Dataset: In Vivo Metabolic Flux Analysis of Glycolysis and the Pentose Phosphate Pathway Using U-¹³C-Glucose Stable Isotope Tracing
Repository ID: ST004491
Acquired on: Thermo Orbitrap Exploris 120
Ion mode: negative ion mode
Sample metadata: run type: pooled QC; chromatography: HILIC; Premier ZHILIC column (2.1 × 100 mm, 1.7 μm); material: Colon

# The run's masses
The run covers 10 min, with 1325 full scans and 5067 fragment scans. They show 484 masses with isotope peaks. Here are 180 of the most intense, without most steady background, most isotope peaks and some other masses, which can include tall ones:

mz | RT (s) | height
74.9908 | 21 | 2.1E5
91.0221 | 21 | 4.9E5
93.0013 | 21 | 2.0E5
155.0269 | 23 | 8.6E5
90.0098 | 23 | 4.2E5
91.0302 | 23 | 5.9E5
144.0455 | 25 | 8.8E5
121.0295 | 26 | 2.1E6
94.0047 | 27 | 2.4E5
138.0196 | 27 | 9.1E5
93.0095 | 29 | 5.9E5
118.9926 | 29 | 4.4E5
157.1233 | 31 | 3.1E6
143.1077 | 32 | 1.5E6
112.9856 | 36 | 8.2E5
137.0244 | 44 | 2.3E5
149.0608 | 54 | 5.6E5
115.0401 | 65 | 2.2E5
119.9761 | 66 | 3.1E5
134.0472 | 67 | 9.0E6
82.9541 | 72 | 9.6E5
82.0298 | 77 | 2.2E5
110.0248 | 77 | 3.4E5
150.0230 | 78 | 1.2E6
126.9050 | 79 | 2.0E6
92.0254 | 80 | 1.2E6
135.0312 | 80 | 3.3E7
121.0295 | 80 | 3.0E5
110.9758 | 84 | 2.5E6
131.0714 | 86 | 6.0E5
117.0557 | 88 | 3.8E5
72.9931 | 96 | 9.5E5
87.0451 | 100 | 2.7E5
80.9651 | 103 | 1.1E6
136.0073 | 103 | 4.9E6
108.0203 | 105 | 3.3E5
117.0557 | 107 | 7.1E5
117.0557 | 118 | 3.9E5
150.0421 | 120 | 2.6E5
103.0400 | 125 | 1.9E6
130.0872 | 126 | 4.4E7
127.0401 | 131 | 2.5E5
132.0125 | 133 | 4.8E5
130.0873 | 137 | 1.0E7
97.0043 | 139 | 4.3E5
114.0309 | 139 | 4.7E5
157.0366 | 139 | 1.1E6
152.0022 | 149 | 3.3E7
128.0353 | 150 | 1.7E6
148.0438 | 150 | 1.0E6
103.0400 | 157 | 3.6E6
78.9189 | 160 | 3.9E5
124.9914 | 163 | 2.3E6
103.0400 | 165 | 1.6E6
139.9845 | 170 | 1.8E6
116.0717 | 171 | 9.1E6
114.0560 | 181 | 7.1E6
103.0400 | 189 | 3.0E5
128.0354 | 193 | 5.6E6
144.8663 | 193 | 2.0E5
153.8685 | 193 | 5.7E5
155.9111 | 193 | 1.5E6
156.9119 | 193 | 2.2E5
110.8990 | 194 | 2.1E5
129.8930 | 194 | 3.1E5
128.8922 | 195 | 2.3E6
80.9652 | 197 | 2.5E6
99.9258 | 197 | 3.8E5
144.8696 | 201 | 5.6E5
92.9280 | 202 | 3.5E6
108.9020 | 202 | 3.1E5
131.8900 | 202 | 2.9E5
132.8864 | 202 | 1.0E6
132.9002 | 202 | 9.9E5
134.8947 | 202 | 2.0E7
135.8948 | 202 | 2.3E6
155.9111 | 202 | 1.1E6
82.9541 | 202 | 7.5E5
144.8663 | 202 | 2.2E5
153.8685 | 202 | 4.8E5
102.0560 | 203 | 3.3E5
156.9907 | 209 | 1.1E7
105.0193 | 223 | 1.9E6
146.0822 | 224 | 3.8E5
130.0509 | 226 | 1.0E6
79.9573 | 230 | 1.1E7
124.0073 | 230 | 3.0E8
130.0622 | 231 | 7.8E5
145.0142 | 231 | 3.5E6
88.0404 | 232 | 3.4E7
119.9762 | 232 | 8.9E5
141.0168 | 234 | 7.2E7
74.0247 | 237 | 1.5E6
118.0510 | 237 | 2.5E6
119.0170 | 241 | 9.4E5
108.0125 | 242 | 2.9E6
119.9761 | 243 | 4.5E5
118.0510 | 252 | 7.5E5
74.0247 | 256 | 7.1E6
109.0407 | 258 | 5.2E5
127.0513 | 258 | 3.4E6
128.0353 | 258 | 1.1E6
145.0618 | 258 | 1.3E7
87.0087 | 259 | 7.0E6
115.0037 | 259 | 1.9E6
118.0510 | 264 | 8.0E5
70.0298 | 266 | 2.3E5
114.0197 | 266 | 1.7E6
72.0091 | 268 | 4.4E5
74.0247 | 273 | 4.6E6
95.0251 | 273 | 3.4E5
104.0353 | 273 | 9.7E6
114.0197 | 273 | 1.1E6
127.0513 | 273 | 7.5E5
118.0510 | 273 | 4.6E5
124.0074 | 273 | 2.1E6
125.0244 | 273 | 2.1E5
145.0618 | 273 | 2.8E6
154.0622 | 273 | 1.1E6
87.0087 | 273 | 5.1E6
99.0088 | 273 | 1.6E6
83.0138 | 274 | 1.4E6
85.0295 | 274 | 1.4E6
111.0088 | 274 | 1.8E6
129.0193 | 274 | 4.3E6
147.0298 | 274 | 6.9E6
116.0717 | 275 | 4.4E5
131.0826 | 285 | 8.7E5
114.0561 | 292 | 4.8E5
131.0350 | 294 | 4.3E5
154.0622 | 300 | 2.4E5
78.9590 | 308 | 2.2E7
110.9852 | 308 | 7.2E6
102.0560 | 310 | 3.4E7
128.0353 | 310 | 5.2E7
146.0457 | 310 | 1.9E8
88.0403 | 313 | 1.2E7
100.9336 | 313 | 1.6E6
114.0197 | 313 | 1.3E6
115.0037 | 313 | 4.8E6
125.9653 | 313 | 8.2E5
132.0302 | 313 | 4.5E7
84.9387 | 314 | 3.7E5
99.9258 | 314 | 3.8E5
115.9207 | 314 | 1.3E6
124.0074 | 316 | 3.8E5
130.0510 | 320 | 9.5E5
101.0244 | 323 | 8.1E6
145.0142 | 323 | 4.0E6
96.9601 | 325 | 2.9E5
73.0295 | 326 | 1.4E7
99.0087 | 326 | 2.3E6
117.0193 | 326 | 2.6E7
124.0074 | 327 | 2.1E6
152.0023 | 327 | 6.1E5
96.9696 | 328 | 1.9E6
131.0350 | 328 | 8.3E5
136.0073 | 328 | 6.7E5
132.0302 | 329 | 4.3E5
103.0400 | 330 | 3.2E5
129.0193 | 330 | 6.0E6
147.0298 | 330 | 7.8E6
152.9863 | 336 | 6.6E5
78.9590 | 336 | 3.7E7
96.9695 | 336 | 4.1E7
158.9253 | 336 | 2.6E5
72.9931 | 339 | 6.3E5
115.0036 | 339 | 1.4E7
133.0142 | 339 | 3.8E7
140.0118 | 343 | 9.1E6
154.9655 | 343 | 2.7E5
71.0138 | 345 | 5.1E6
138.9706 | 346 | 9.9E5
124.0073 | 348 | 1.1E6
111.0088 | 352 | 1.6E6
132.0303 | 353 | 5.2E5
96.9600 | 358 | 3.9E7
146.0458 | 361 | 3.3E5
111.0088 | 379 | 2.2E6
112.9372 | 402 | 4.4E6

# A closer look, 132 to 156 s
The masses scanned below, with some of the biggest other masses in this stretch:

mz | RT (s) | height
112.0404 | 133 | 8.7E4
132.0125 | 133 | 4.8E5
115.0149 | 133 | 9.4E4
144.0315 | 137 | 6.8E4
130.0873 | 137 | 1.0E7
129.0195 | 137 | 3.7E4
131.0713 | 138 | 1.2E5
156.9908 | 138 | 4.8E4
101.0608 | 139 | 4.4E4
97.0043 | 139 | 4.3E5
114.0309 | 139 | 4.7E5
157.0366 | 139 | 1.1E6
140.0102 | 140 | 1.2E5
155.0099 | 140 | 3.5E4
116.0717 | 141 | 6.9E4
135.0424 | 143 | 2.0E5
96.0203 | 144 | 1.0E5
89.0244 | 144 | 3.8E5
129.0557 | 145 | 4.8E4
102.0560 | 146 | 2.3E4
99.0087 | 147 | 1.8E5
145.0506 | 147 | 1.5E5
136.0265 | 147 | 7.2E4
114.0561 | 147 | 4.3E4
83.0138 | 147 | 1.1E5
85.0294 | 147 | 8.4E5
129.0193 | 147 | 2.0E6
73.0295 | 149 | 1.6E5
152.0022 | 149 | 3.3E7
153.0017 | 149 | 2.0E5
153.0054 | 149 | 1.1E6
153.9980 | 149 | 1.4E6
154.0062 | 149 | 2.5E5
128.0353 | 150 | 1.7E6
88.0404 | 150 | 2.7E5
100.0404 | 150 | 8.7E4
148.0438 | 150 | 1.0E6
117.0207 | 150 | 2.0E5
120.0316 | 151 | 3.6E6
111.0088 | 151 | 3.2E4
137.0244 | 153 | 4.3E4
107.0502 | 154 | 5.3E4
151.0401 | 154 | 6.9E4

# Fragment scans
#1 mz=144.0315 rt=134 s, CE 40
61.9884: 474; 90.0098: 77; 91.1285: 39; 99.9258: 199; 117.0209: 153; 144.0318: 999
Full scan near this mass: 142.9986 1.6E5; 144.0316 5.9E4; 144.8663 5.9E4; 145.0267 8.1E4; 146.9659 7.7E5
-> Ion formula probably C6H2N5-.

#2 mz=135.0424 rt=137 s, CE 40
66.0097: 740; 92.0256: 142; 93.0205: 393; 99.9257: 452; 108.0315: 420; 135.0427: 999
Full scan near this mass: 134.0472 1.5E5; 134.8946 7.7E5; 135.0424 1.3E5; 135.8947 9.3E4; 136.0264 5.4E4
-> C4H3N6-; most likely C4H4N6 as [M-H]-. No structure assigned. Estimated probability 0.99.
Ranked candidates for C4H4N6 [M-H]-:
- [1,2,4]triazolo[1,5-a][1,3,5]triazin-7-amine, Nc1ncnc2ncnn12 0.05
- 4,6-diamino-1,3,5-triazine-2-carbonitrile, N#Cc1nc(N)nc(N)n1 0.05
- N=c1nc2nc[nH]nc-2[nH]1 (in silico) 0.03
- something else 0.87

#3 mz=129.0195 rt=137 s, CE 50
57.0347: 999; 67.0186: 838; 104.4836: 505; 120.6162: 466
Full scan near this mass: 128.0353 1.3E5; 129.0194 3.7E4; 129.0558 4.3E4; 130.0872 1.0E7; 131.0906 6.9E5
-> Composition C5H5O4-; not identified further. Estimated probability 1.00. The spectrum may be mixed.
Annotated peaks:
- 57.0347: C3H5O-
- 67.0186: C4H3O-

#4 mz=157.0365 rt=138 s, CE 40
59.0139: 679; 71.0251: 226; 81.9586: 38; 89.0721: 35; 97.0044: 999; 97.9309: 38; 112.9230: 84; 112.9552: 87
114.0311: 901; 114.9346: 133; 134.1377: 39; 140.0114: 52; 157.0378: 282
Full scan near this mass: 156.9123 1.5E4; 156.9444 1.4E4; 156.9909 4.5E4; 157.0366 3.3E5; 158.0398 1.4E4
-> Likely Allantoin, NC(=O)NC1N=C(O)N=C1O (C4H6N4O3, [M-H]-). Estimated probability 0.79.
Annotated peaks:
- 59.0139: C2H3O2-
- 71.0251: C2H3N2O-
- 97.0044: C3HN2O2-
- 114.0311: C3H4N3O2-
- 157.0378: C4H5N4O3- (precursor)
Ranked candidates for C4H6N4O3 [M-H]-:
- Allantoin, NC(=O)NC1N=C(O)N=C1O 0.79
- (5-hydroxy-2-oxo-1H-imidazol-3-yl)urea, NC(=O)Nn1cc(O)[nH]c1=O 0.03
- something else 0.18

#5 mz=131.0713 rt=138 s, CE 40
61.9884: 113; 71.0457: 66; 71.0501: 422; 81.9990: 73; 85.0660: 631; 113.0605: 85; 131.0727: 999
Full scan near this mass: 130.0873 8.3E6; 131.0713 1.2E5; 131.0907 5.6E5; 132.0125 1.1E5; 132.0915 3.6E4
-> Composition C6H11O3-; not identified further. Estimated probability 1.00.
Annotated peaks:
- 71.0501: C4H7O-
- 85.0660: C5H9O-
- 113.0605: C6H9O2-
- 131.0727: C6H11O3- (precursor)

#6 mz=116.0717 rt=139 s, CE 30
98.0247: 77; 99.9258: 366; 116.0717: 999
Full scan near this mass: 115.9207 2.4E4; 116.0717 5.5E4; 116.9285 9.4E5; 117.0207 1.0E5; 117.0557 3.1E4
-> C5H10NO2-; most likely C5H11NO2 as [M-H]-. No structure assigned. The spectrum may be mixed.

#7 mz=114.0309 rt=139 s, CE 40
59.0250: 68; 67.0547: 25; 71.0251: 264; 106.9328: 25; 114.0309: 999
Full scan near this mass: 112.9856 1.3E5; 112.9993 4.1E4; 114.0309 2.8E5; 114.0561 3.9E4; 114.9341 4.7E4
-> Elutes with scan 4, whose fragments include this mass, so it may be a piece formed before the scan. Without that clue: C3H4N3O2-; most likely C3H5N3O2 as [M-H]-. No structure assigned. Estimated probability 0.98.
Annotated peaks:
- 71.0251: C2H3N2O-
- 114.0309: C3H4N3O2- (precursor)
Ranked candidates for C3H5N3O2 [M-H]-:
- 1-Aminohydantoin, NN1CC(=O)NC1=O 0.38
- something else 0.62

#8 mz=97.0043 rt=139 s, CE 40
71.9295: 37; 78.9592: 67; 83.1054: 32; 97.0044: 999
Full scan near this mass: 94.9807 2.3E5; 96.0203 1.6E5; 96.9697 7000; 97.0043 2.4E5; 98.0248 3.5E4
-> Elutes with scan 4, which has this ion among its fragments, so it may be a piece formed before the scan. Going by this scan only: Ion formula probably C3HN2O2-. Possibly formed in the source.

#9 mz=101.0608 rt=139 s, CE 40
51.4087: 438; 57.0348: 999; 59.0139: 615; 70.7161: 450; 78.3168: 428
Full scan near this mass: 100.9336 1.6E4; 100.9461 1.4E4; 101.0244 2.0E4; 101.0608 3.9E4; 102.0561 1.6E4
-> C5H9O2-; most likely C5H10O2 as [M-H]-. No structure assigned. Estimated probability 0.78. The spectrum may be mixed.
Annotated peaks:
- 57.0348: C3H5O-
- 59.0139: C2H3O2-
Ranked candidates for C5H10O2 [M-H]-:
- Propyl acetate, CCCOC(C)=O 0.04
- isovalerate, CC(C)CC(=O)O 0.04
- Isopropyl acetate, CC(=O)OC(C)C 0.04
- something else 0.88

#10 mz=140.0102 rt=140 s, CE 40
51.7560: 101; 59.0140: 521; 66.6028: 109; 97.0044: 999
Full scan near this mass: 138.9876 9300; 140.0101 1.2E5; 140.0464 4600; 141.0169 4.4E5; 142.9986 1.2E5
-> C4H2N3O3-; most likely C4H3N3O3 as [M-H]-. No structure assigned. Estimated probability 0.92.
Annotated peaks:
- 97.0044: C3HN2O2-

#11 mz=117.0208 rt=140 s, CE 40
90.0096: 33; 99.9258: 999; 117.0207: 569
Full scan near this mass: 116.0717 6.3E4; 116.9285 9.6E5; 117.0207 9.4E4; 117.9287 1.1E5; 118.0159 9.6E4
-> Likely inorganic or metal-containing ion. A better scan would help confirm this. Estimated probability 0.78. The spectrum may be mixed.

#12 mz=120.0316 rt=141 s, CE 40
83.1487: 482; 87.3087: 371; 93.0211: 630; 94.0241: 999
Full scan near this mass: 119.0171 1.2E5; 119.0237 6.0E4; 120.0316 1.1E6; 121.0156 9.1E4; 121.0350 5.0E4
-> C4H2N5-; most likely C4H3N5 as [M-H]-. No structure assigned. Some main peaks are unassigned, so the spectrum may be mixed.

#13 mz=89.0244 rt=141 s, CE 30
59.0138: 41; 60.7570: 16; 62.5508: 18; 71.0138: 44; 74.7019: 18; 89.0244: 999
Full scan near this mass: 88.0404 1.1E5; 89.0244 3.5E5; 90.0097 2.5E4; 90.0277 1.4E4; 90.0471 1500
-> [M-H]- of C3H6O3; a weak lead is Glyceraldehyde, O=CC(O)CO or something close to it. Estimated probability 0.53.
Annotated peaks:
- 59.0138: C2H3O2-
- 71.0138: C3H3O2-
- 89.0244: C3H5O3- (precursor)

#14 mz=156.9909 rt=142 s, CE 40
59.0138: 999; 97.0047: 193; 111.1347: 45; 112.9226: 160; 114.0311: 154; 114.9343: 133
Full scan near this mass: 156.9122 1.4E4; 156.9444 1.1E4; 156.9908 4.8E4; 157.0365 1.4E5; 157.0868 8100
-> Precursor loses H3PO4 to 59.0138. Small ions: 59.0138 C2H3O2-. No confident formula. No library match. The spectrum may be mixed.

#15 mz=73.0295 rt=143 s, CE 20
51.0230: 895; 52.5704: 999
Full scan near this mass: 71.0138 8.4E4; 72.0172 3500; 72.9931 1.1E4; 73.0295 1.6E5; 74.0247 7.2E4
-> Composition C3H5O2-; not identified further. Possibly formed in the source. Some main peaks are unassigned, so the spectrum may be mixed.

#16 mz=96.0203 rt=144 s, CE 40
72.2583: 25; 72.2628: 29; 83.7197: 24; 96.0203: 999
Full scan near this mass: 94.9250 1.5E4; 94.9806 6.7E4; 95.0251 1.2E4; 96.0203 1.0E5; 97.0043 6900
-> Composition C3H2N3O-; not identified further. This ion alone may not settle the call.

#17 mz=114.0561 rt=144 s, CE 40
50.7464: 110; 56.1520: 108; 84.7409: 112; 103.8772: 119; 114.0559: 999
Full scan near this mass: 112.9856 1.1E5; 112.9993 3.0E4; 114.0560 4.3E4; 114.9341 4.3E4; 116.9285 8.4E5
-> Ion formula probably C5H8NO2-. Possibly formed in the source.

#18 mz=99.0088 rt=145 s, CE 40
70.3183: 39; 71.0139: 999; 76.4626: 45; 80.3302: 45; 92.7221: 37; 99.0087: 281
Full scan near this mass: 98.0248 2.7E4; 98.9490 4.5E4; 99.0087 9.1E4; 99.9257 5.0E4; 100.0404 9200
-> Composition C4H3O3-; not identified further. A better scan would help confirm this. Estimated probability 0.97.
Annotated peaks:
- 71.0139: C3H3O2-
- 99.0087: C4H3O3- (precursor)

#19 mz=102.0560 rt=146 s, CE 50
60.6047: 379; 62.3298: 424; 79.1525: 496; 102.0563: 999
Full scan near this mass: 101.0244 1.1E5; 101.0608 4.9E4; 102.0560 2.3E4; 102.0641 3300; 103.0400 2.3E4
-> Composition C4H8NO2-; not identified further. A better scan would help confirm this. Some main peaks are unassigned, so the spectrum may be mixed.

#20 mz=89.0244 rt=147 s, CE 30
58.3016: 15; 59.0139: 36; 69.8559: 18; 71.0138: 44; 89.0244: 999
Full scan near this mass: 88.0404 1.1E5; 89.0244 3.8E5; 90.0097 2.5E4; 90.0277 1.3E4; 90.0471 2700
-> [M-H]- of C3H6O3; a weak lead is Glyceraldehyde, O=CC(O)CO or something close to it. Estimated probability 0.53.
Annotated peaks:
- 59.0139: C2H3O2-
- 71.0138: C3H3O2-
- 89.0244: C3H5O3- (precursor)

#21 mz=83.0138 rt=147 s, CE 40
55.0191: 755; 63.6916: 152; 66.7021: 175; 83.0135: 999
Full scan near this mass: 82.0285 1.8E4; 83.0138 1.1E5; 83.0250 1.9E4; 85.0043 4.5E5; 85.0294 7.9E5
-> Composition C4H3O2-; not identified further. Possibly formed in the source. Estimated probability 0.93.
Annotated peaks:
- 55.0191: C3H3O-
- 83.0135: C4H3O2- (precursor)

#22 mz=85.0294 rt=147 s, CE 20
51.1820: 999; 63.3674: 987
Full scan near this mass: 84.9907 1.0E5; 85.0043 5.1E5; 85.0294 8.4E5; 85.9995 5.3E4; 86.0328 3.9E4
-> Composition C4H5O2-; not identified further. A better scan would help confirm this. Some main peaks are unassigned, so the spectrum may be mixed.

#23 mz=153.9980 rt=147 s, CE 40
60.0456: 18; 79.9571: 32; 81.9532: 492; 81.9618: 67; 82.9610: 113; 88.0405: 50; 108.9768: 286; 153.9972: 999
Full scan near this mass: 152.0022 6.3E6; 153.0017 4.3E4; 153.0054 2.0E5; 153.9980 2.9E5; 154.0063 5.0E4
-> Likely inorganic or metal-containing ion. Estimated probability 0.80.

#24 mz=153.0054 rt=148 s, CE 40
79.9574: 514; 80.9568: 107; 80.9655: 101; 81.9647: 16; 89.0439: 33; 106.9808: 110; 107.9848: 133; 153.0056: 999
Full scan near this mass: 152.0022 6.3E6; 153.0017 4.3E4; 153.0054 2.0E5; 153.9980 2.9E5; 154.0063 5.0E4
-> C3H6NO4S-; most likely C3H7NO4S as [M-H]-. No structure assigned. The selected precursor is its M+1 isotope peak. Estimated probability 0.92.

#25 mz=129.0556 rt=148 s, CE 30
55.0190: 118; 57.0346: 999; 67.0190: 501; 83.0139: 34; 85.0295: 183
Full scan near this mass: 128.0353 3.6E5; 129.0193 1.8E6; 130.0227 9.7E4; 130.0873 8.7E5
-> Composition C6H9O3-; not identified further. Estimated probability 1.00.
Annotated peaks:
- 55.0190: C3H3O-
- 57.0346: C3H5O-
- 67.0190: C4H3O-
- 85.0295: C4H5O2-

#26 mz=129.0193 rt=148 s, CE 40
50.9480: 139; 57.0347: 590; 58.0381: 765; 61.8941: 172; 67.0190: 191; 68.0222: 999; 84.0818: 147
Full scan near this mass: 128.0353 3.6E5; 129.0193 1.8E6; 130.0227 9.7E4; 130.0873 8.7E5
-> Composition C5H5O4-; not identified further. Some main peaks are unassigned, so the spectrum may be mixed.

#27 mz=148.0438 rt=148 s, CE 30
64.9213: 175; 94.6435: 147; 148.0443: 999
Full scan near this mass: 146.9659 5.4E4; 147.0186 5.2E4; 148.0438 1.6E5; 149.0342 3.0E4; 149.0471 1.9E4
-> Composition C5H10NO2S-; not identified further. A better scan would help confirm this.

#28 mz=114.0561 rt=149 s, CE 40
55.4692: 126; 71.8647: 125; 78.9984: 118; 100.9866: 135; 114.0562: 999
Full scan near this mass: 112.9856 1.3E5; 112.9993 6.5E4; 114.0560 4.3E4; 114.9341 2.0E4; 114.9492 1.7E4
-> Ion formula probably C5H8NO2-. A better scan would help confirm this.

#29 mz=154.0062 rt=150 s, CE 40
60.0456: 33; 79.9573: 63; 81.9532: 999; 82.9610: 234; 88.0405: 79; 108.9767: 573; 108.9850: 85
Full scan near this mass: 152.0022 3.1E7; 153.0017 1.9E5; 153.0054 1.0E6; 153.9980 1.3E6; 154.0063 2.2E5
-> Likely inorganic or metal-containing ion. Estimated probability 0.80. The spectrum may be mixed.

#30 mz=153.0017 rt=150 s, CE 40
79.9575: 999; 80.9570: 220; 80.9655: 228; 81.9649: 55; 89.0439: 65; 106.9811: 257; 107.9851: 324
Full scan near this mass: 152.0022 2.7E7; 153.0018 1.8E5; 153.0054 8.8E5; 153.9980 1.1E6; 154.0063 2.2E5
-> Likely inorganic or metal-containing ion. Estimated probability 0.80. The spectrum may be mixed.

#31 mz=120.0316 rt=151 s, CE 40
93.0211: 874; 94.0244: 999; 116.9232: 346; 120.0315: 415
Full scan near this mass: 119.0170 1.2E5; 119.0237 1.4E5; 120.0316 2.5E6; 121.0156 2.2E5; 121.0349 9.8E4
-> Ion formula probably C4H2N5-. Some main peaks are unassigned, so the spectrum may be mixed.

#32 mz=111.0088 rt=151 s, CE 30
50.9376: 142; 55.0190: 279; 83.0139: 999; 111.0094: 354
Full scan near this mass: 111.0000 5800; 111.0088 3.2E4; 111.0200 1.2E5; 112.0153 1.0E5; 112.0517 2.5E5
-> C5H3O3-; most likely C5H4O3 as [M-H]-. No structure assigned. Estimated probability 0.94.
Annotated peaks:
- 55.0190: C3H3O-
- 83.0139: C4H3O2-
- 111.0094: C5H3O3- (precursor)
Ranked candidates for C5H4O3 [M-H]-:
- 3-hydroxy-2H-pyran-2-one, O=c1occcc1O 0.35
- 3-Hydroxy-4H-pyran-4-one, O=c1ccocc1O 0.07
- 4-hydroxyfuran-3-carbaldehyde, O=Cc1cocc1O 0.06
- 5-hydroxyfuran-2-carbaldehyde, O=Cc1ccc(O)o1 0.05
- something else 0.47

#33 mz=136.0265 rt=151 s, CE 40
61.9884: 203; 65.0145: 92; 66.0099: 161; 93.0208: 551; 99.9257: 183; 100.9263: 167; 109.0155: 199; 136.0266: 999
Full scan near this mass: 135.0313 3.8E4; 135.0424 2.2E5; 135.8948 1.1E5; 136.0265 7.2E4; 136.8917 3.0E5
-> Composition C4H2N5O-; not identified further. Estimated probability 1.00.
Annotated peaks:
- 65.0145: C3HN2-
- 136.0266: C4H2N5O- (precursor)

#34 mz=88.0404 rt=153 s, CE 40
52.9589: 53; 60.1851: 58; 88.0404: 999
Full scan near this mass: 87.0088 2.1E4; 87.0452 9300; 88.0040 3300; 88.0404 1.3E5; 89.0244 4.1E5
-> Composition C3H6NO2-; not identified further. A better scan would help confirm this.

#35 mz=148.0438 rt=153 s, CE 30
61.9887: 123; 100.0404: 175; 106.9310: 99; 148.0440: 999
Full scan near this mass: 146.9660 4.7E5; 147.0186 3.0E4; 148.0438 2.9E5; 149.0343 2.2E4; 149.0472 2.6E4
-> Composition C5H10NO2S-; not identified further.

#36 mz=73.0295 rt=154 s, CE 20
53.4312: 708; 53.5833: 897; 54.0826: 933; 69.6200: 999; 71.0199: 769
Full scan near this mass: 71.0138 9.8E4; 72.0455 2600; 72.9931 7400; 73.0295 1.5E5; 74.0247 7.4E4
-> Composition C3H5O2-; not identified further. Possibly formed in the source. Some main peaks are unassigned, so the spectrum may be mixed.

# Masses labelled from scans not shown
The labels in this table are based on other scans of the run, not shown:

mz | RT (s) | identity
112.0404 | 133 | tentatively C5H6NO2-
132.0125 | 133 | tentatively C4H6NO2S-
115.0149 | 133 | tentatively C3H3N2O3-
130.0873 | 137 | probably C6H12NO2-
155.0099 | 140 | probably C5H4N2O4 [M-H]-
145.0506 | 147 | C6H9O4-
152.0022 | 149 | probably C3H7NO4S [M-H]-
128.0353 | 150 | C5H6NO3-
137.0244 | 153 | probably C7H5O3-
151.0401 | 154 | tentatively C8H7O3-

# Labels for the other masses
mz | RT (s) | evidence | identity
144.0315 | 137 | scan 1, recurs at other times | tentatively C6H2N5- (perhaps background, or a peak's tail)
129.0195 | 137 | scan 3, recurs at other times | C5H5O4- (the spectrum may be mixed) (perhaps background, or a peak's tail)
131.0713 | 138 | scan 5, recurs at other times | C6H11O3- (perhaps background, or a peak's tail)
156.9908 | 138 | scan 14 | unknown
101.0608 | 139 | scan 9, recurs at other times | probably C5H10O2 [M-H]- (the spectrum may be mixed) (perhaps background, or a peak's tail)
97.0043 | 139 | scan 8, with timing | C3HN2O2-, probably an in-source fragment of the molecule that gives 157.0366 (likely Allantoin)
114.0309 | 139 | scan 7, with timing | C3H4N3O2-, probably an in-source fragment of the molecule that gives 157.0366 (likely Allantoin)
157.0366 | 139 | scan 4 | likely Allantoin, C4H6N4O3 [M-H]-
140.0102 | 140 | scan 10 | probably C4H3N3O3 [M-H]-
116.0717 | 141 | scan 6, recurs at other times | probably C5H11NO2 [M-H]- (the spectrum may be mixed) (perhaps background, or a peak's tail)
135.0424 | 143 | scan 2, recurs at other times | probably C4H4N6 [M-H]- (perhaps background, or a peak's tail)
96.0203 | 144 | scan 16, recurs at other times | probably C3H2N3O- (perhaps background, or a peak's tail)
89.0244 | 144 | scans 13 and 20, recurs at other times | tentatively Glyceraldehyde or an isomer, C3H6O3 [M-H]- (perhaps background, or a peak's tail)
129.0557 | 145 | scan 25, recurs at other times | C6H9O3- (perhaps background, or a peak's tail)
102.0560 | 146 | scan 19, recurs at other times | probably C4H8NO2- (the spectrum may be mixed) (perhaps background, or a peak's tail)
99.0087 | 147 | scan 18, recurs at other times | probably C4H3O3- (perhaps background, or a peak's tail)
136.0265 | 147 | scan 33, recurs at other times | C4H2N5O- (perhaps background, or a peak's tail)
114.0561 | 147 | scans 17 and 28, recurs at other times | tentatively C5H8NO2- (perhaps background, or a peak's tail)
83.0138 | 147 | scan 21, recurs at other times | probably C4H3O2- (perhaps background, or a peak's tail)
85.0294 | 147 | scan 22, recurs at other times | probably C4H5O2- (the spectrum may be mixed) (perhaps background, or a peak's tail)
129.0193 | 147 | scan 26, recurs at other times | probably C5H5O4- (the spectrum may be mixed) (perhaps background, or a peak's tail)
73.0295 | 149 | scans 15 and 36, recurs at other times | probably C3H5O2- (the spectrum may be mixed) (perhaps background, or a peak's tail)
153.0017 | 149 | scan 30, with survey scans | probably an isotope peak of 152.0022
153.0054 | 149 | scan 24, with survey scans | probably an isotope peak of 152.0022
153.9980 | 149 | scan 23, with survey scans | probably an isotope peak of 152.0022
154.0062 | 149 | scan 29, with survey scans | probably an isotope peak of 152.0022
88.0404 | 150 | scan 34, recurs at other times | probably C3H6NO2- (perhaps background, or a peak's tail)
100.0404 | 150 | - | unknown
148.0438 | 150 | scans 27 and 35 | probably C5H10NO2S-
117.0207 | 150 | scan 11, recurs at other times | probably an inorganic or metal-containing ion (perhaps background, or a peak's tail)
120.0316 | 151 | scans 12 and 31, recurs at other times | probably C4H3N5 [M-H]- (the spectrum may be mixed) (perhaps background, or a peak's tail)
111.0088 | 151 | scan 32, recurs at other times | probably C5H4O3 [M-H]- (perhaps background, or a peak's tail)
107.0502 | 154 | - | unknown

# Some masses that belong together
- At 139 s, 3 masses probably come from one molecule, likely Allantoin (C4H6N4O3): 157.0366 [M-H]-, 97.0043 fragment and 114.0309 fragment.